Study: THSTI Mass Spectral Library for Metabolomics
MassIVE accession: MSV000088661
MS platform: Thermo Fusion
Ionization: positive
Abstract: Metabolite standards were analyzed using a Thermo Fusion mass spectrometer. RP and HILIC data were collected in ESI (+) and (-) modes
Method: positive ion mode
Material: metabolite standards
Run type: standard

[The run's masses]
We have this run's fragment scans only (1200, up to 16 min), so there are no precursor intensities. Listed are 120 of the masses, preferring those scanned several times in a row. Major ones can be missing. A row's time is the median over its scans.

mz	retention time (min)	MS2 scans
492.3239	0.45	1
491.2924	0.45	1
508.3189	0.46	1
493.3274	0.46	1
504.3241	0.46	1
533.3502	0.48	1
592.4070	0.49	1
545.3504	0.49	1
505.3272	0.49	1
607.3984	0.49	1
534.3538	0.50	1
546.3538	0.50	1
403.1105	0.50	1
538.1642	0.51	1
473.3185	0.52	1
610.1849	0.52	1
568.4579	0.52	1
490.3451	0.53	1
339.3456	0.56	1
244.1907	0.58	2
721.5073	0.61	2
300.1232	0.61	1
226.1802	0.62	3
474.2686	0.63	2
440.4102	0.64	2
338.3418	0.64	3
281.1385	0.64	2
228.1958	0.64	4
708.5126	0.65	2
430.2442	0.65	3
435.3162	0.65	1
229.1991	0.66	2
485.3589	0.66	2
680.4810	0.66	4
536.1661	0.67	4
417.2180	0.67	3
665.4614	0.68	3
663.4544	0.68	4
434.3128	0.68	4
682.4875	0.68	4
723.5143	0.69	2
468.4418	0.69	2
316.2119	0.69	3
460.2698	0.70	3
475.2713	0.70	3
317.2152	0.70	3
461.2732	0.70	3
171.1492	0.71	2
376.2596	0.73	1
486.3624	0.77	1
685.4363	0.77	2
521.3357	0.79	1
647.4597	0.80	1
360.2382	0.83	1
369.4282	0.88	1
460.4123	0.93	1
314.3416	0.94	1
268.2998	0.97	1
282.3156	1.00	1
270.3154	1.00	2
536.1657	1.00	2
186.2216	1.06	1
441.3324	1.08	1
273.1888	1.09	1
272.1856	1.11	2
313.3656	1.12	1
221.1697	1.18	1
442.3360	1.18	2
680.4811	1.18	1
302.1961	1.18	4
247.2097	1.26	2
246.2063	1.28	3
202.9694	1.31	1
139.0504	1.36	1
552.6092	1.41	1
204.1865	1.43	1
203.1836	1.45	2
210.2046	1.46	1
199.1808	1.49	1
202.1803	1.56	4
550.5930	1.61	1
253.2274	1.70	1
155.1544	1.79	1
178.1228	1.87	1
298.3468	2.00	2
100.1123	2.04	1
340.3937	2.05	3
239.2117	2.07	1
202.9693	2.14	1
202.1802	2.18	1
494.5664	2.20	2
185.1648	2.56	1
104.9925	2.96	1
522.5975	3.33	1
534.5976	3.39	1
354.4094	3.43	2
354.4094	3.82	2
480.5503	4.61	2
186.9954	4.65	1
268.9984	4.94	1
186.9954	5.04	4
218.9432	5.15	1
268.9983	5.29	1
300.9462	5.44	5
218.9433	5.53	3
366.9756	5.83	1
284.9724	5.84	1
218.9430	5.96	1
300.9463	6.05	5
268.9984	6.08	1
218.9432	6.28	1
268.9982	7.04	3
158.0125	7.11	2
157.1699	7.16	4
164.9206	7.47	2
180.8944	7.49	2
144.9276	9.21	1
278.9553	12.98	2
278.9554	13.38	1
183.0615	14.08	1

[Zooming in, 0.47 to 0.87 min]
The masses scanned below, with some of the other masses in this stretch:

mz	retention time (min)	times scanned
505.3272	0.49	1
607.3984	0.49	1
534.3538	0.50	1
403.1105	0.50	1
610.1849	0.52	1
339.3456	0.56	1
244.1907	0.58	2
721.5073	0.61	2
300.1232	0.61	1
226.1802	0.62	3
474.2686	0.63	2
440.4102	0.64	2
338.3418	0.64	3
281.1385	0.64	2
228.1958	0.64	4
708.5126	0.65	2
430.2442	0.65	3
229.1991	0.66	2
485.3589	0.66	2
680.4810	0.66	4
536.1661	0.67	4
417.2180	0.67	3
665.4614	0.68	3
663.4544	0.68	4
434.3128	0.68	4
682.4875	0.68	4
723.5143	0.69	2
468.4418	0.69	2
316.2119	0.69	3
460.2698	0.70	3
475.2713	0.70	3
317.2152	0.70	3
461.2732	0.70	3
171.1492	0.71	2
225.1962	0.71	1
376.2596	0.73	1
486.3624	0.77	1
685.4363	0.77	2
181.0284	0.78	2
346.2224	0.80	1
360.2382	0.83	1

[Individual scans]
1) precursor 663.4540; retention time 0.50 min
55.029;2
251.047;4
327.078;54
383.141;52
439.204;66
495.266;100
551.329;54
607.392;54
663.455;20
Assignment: Mass differences fit C4H8 to 607.392. Ranked ion formulas (unconfirmed): C42H64O4P+, score 0.67. If right, neutral C42H63O4P, [M+H]+. Assuming C42H64O4P+: assigned ions: 607.392 C38H56O4P+, 551.329 C34H48O4P+, 495.266 C30H40O4P+, 439.204 C26H32O4P+, 383.141 C22H24O4P+, 327.078 C18H16O4P+.

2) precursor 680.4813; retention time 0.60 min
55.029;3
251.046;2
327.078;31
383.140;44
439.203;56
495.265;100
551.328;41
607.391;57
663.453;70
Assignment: Likely Tris(2,4-di-tert-butylphenyl)phosphate, CC(C)(C)c1ccc(OP(=O)(Oc2ccc(C(C)(C)C)cc2C(C)(C)C)Oc2ccc(C(C)(C)C)cc2C(C)(C)C)c(C(C)(C)C)c1 (C42H63O4P, [M+NH4]+). (p = 0.84). Likely class: Organic phosphoric acids and derivatives.
Possible structures for C42H63O4P [M+NH4]+ (probability): 0.84 Tris(2,4-di-tert-butylphenyl)phosphate, CC(C)(C)c1ccc(OP(=O)(Oc2ccc(C(C)(C)C)cc2C(C)(C)C)Oc2ccc(C(C)(C)C)cc2C(C)(C)C)c(C(C)(C)C)c1; 0.16 something else
Peaks: 663.453 C42H64O4P+ (NH3 lost); 607.391 C38H56O4P+ (C4H11N lost); 551.328 C34H48O4P+; 495.265 C30H40O4P+; 439.203 C26H32O4P+; 383.140 C22H24O4P+; 327.078 C18H16O4P+

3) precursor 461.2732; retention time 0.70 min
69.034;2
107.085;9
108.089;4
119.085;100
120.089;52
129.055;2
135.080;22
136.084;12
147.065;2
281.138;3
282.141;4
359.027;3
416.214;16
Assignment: Ion formula probably C26H38NO6+. The selected precursor is its M+1 isotope peak. (p = 0.58)

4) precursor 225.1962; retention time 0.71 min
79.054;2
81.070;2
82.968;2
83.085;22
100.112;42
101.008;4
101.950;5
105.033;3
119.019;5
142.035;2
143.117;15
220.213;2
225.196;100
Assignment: C13H24N2O, seen as [M+H]+; assigned to Dicyclohexylurea, O=C(NC1CCCCC1)NC1CCCCC1. (p = 0.94). Likely class: Organic carbonic acids and derivatives.
Possible structures for C13H24N2O [M+H]+ (probability): 0.94 Dicyclohexylurea, O=C(NC1CCCCC1)NC1CCCCC1; 0.06 something else
Peaks: 225.196 C13H25N2O+ precursor; 143.117 C7H15N2O+ (C6H10 lost); 105.033 C7H5O+; 100.112 C6H14N+; 83.085 C6H11+; 81.070 C6H9+; 79.054 C6H7+

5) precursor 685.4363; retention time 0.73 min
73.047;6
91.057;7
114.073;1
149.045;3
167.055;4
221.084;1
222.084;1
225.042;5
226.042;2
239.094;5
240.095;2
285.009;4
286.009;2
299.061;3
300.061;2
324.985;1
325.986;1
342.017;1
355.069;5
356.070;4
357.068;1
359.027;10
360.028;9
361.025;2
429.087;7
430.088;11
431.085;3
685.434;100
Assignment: Reads as siloxane background ion. (p = 0.95)

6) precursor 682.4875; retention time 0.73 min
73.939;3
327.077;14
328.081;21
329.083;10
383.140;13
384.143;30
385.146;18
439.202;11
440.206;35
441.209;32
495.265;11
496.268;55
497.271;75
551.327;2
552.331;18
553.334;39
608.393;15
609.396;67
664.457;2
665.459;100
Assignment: Ion formula probably C42H67NO4P+. The selected precursor is its M+2 isotope peak.

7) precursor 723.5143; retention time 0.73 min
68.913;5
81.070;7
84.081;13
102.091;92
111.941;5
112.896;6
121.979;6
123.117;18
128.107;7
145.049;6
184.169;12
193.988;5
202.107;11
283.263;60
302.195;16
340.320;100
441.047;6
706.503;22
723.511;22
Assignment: Small ions: 145.049 C6H9O4+, 128.107 C7H14NO+, 123.117 C9H15+, 102.091 C5H12NO+, 84.081 C5H10N+, 81.070 C6H9+.

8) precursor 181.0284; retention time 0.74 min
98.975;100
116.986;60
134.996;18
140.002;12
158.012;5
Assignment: Likely calcium adduct ion: CaC6H9N2O2+. (p = 0.89)

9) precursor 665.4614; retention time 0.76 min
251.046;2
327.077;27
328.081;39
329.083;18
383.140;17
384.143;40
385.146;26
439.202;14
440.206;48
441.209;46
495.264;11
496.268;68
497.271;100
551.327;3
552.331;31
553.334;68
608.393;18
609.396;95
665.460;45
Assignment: Ion formula probably C42H64O4P+. The selected precursor is its M+2 isotope peak.

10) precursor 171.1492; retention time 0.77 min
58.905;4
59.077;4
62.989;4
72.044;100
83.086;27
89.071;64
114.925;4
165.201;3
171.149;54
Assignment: Likely formula C9H18N2O ([M+H]+, ion C9H19N2O+). (p = 0.89).
Possible structures for C9H18N2O [M+H]+ (probability): 0.28 3-Cyclohexyl-1,1-dimethylurea, CN(C)C(=O)NC1CCCCC1; 0.72 something else
Peaks: 171.149 C9H19N2O+ precursor; 89.071 C3H9N2O+ (C6H10 lost); 83.086 C6H11+ (C3H8N2O lost); 72.044 C3H6NO+ (C6H13N lost)

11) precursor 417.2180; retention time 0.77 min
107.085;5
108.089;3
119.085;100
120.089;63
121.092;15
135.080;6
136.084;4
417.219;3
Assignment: Small ions: 135.080 C9H11O+, 119.085 C9H11+.

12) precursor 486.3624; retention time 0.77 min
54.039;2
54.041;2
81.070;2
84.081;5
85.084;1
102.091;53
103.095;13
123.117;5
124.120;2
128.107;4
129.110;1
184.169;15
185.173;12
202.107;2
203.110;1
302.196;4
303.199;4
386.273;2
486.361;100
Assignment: Likely formula C26H48N2O6 ([M+H]+, ion C26H49N2O6+). The selected precursor is its M+1 isotope peak. (p = 0.75)

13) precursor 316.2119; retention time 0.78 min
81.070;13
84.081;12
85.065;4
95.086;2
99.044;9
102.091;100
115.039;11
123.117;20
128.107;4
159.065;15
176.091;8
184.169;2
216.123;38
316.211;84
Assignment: Tentatively COC(=O)CCC(=O)OCCN1C(C)(C)CC(O)CC1(C)C (C16H29NO5, [M+H]+). (p = 0.62). Likely class: Fatty Acyls.
Possible structures for C16H29NO5 [M+H]+ (probability): 0.62 COC(=O)CCC(=O)OCCN1C(C)(C)CC(O)CC1(C)C; 0.07 C=C(CC(=O)OC)OOCCN1C(C)(C)CC(O)CC1(C)C; 0.05 COC(=O)CCC(=O)OCCN1C(C)(C)CCC(O)C1(C)C; 0.26 something else
Peaks: 316.211 C16H30NO5+ precursor; 216.123 C10H18NO4+; 176.091 C7H14NO4+; 159.065 C7H11O4+; 128.107 C7H14NO+; 123.117 C9H15+; 115.039 C5H7O3+; 102.091 C5H12NO+; 99.044 C5H7O2+; 85.065 C5H9O+; 84.081 C5H10N+; 81.070 C6H9+

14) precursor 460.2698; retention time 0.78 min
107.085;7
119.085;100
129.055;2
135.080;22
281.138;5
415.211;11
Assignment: Level 4: C26H38NO6+.
Peaks: 415.211 C24H31O6+ (C2H7N lost); 281.138 C15H21O5+; 135.080 C9H11O+; 119.085 C9H11+; 107.085 C8H11+

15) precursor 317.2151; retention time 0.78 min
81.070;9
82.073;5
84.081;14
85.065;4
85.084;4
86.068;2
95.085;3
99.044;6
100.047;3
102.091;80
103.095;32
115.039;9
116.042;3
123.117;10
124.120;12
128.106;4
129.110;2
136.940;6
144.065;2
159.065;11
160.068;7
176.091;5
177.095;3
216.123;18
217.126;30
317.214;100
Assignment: Tentatively COC(=O)CCC(=O)OCCN1C(C)(C)CC(O)CC1(C)C (C16H29NO5, [M+H]+). The selected precursor is its M+1 isotope peak. (p = 0.54)

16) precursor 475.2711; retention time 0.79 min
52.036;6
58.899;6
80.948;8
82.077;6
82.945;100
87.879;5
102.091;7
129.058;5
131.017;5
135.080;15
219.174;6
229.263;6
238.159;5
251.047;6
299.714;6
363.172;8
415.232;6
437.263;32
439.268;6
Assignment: Small ions: 135.080 C9H11O+, 102.091 C5H12NO+.

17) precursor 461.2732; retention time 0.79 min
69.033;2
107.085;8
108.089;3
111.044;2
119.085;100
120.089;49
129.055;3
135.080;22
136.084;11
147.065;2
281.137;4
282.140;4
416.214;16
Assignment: Small ions: 135.080 C9H11O+, 119.085 C9H11+, 107.085 C8H11+.

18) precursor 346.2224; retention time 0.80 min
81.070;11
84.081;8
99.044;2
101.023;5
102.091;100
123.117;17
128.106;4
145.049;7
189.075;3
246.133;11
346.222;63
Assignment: Likely formula C17H31NO6 ([M+H]+, ion C17H32NO6+). (p = 0.97).
Possible structures for C17H31NO6 [M+H]+ (probability): 0.16 CC1(C)CC(OC(=O)CCC(=O)OCCO)CC(C)(C)N1CCO (in silico); 0.05 CC1(C)CC(OCCOC(=O)CCC(=O)O)CC(C)(C)N1CCO (in silico); 0.79 something else
Peaks: 346.222 C17H32NO6+ precursor; 246.133 C11H20NO5+; 145.049 C6H9O4+; 128.106 C7H14NO+; 123.117 C9H15+; 102.091 C5H12NO+; 101.023 C4H5O3+; 84.081 C5H10N+; 81.070 C6H9+

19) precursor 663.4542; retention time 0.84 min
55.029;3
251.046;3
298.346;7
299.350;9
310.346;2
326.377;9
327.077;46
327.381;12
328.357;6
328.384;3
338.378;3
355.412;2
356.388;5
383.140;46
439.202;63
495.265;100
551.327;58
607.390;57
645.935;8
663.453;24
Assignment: This mass peaks at the same time as that of scan 2, and together they fit one molecule, C42H63O4P, as [M+NH4]+ there and [M+H]+ here. [M+H]+ of C42H63O4P. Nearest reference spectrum Tris(2,4-di-tert-butylphenyl)phosphate, C(C)(C)(C)c1ccc(OP(=O)(Oc2ccc(C(C)(C)C)cc2C(C)(C)C)Oc2ccc(C(C)(C)C)cc2C(C)(C)C)c(C(C)(C)C)c1; the fit is partial, so an isomer is as likely. Class: Organic acids and derivatives / Organic phosphoric acids and derivatives.
Peaks: 663.453 C42H64O4P+ precursor; 607.390 C38H56O4P+ (C4H8 lost); 551.327 C34H48O4P+; 495.265 C30H40O4P+; 439.202 C26H32O4P+; 383.140 C22H24O4P+; 327.077 C18H16O4P+

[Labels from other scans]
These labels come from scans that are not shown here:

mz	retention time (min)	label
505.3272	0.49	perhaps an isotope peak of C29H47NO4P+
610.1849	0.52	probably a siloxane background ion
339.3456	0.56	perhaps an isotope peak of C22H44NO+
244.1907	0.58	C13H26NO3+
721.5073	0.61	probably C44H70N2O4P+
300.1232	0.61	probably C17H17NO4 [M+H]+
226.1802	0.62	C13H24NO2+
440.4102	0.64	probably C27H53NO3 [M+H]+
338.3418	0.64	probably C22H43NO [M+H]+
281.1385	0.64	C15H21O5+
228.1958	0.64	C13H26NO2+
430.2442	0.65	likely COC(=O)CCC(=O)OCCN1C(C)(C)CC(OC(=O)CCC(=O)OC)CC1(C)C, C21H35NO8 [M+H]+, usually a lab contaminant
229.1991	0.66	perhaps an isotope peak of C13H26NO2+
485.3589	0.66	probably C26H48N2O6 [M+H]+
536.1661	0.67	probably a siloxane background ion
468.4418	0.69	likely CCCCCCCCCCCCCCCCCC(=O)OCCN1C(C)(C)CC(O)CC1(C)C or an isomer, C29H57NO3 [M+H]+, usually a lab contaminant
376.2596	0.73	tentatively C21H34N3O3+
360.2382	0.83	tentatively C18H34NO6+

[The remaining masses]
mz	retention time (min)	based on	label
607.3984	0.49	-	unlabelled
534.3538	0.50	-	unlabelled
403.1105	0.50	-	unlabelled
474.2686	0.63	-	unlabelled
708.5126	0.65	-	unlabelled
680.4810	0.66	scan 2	likely Tris(2,4-di-tert-butylphenyl)phosphate, C42H63O4P [M+NH4]+, usually a lab contaminant
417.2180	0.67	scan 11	unlabelled
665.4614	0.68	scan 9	perhaps an isotope peak of C42H64O4P+
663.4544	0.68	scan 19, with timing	probably [M+H]+ of the molecule that gives 680.4810 (likely Tris(2,4-di-tert-butylphenyl)phosphate), usually a lab contaminant
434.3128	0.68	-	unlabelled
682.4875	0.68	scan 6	perhaps an isotope peak of C42H67NO4P+
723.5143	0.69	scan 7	unlabelled
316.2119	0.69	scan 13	tentatively COC(=O)CCC(=O)OCCN1C(C)(C)CC(O)CC1(C)C, C16H29NO5 [M+H]+, usually a lab contaminant
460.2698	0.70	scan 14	C26H38NO6+
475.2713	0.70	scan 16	unlabelled
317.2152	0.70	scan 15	perhaps an isotope peak of C16H30NO5+
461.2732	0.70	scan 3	perhaps an isotope peak of C26H38NO6+
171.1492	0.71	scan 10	probably C9H18N2O [M+H]+
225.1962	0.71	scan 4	Dicyclohexylurea, C13H24N2O [M+H]+, usually a lab contaminant
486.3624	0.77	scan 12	perhaps an isotope peak of C26H49N2O6+
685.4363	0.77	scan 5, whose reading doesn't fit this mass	unlabelled
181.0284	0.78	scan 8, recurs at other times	probably a calcium adduct ion (perhaps background, or a peak's tail)
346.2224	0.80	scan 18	probably C17H31NO6 [M+H]+

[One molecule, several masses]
- At 0.66 min, 2 masses probably come from one molecule, likely Tris(2,4-di-tert-butylphenyl)phosphate (C42H63O4P), usually a lab contaminant: 680.4810 [M+NH4]+ and 663.4544 [M+H]+.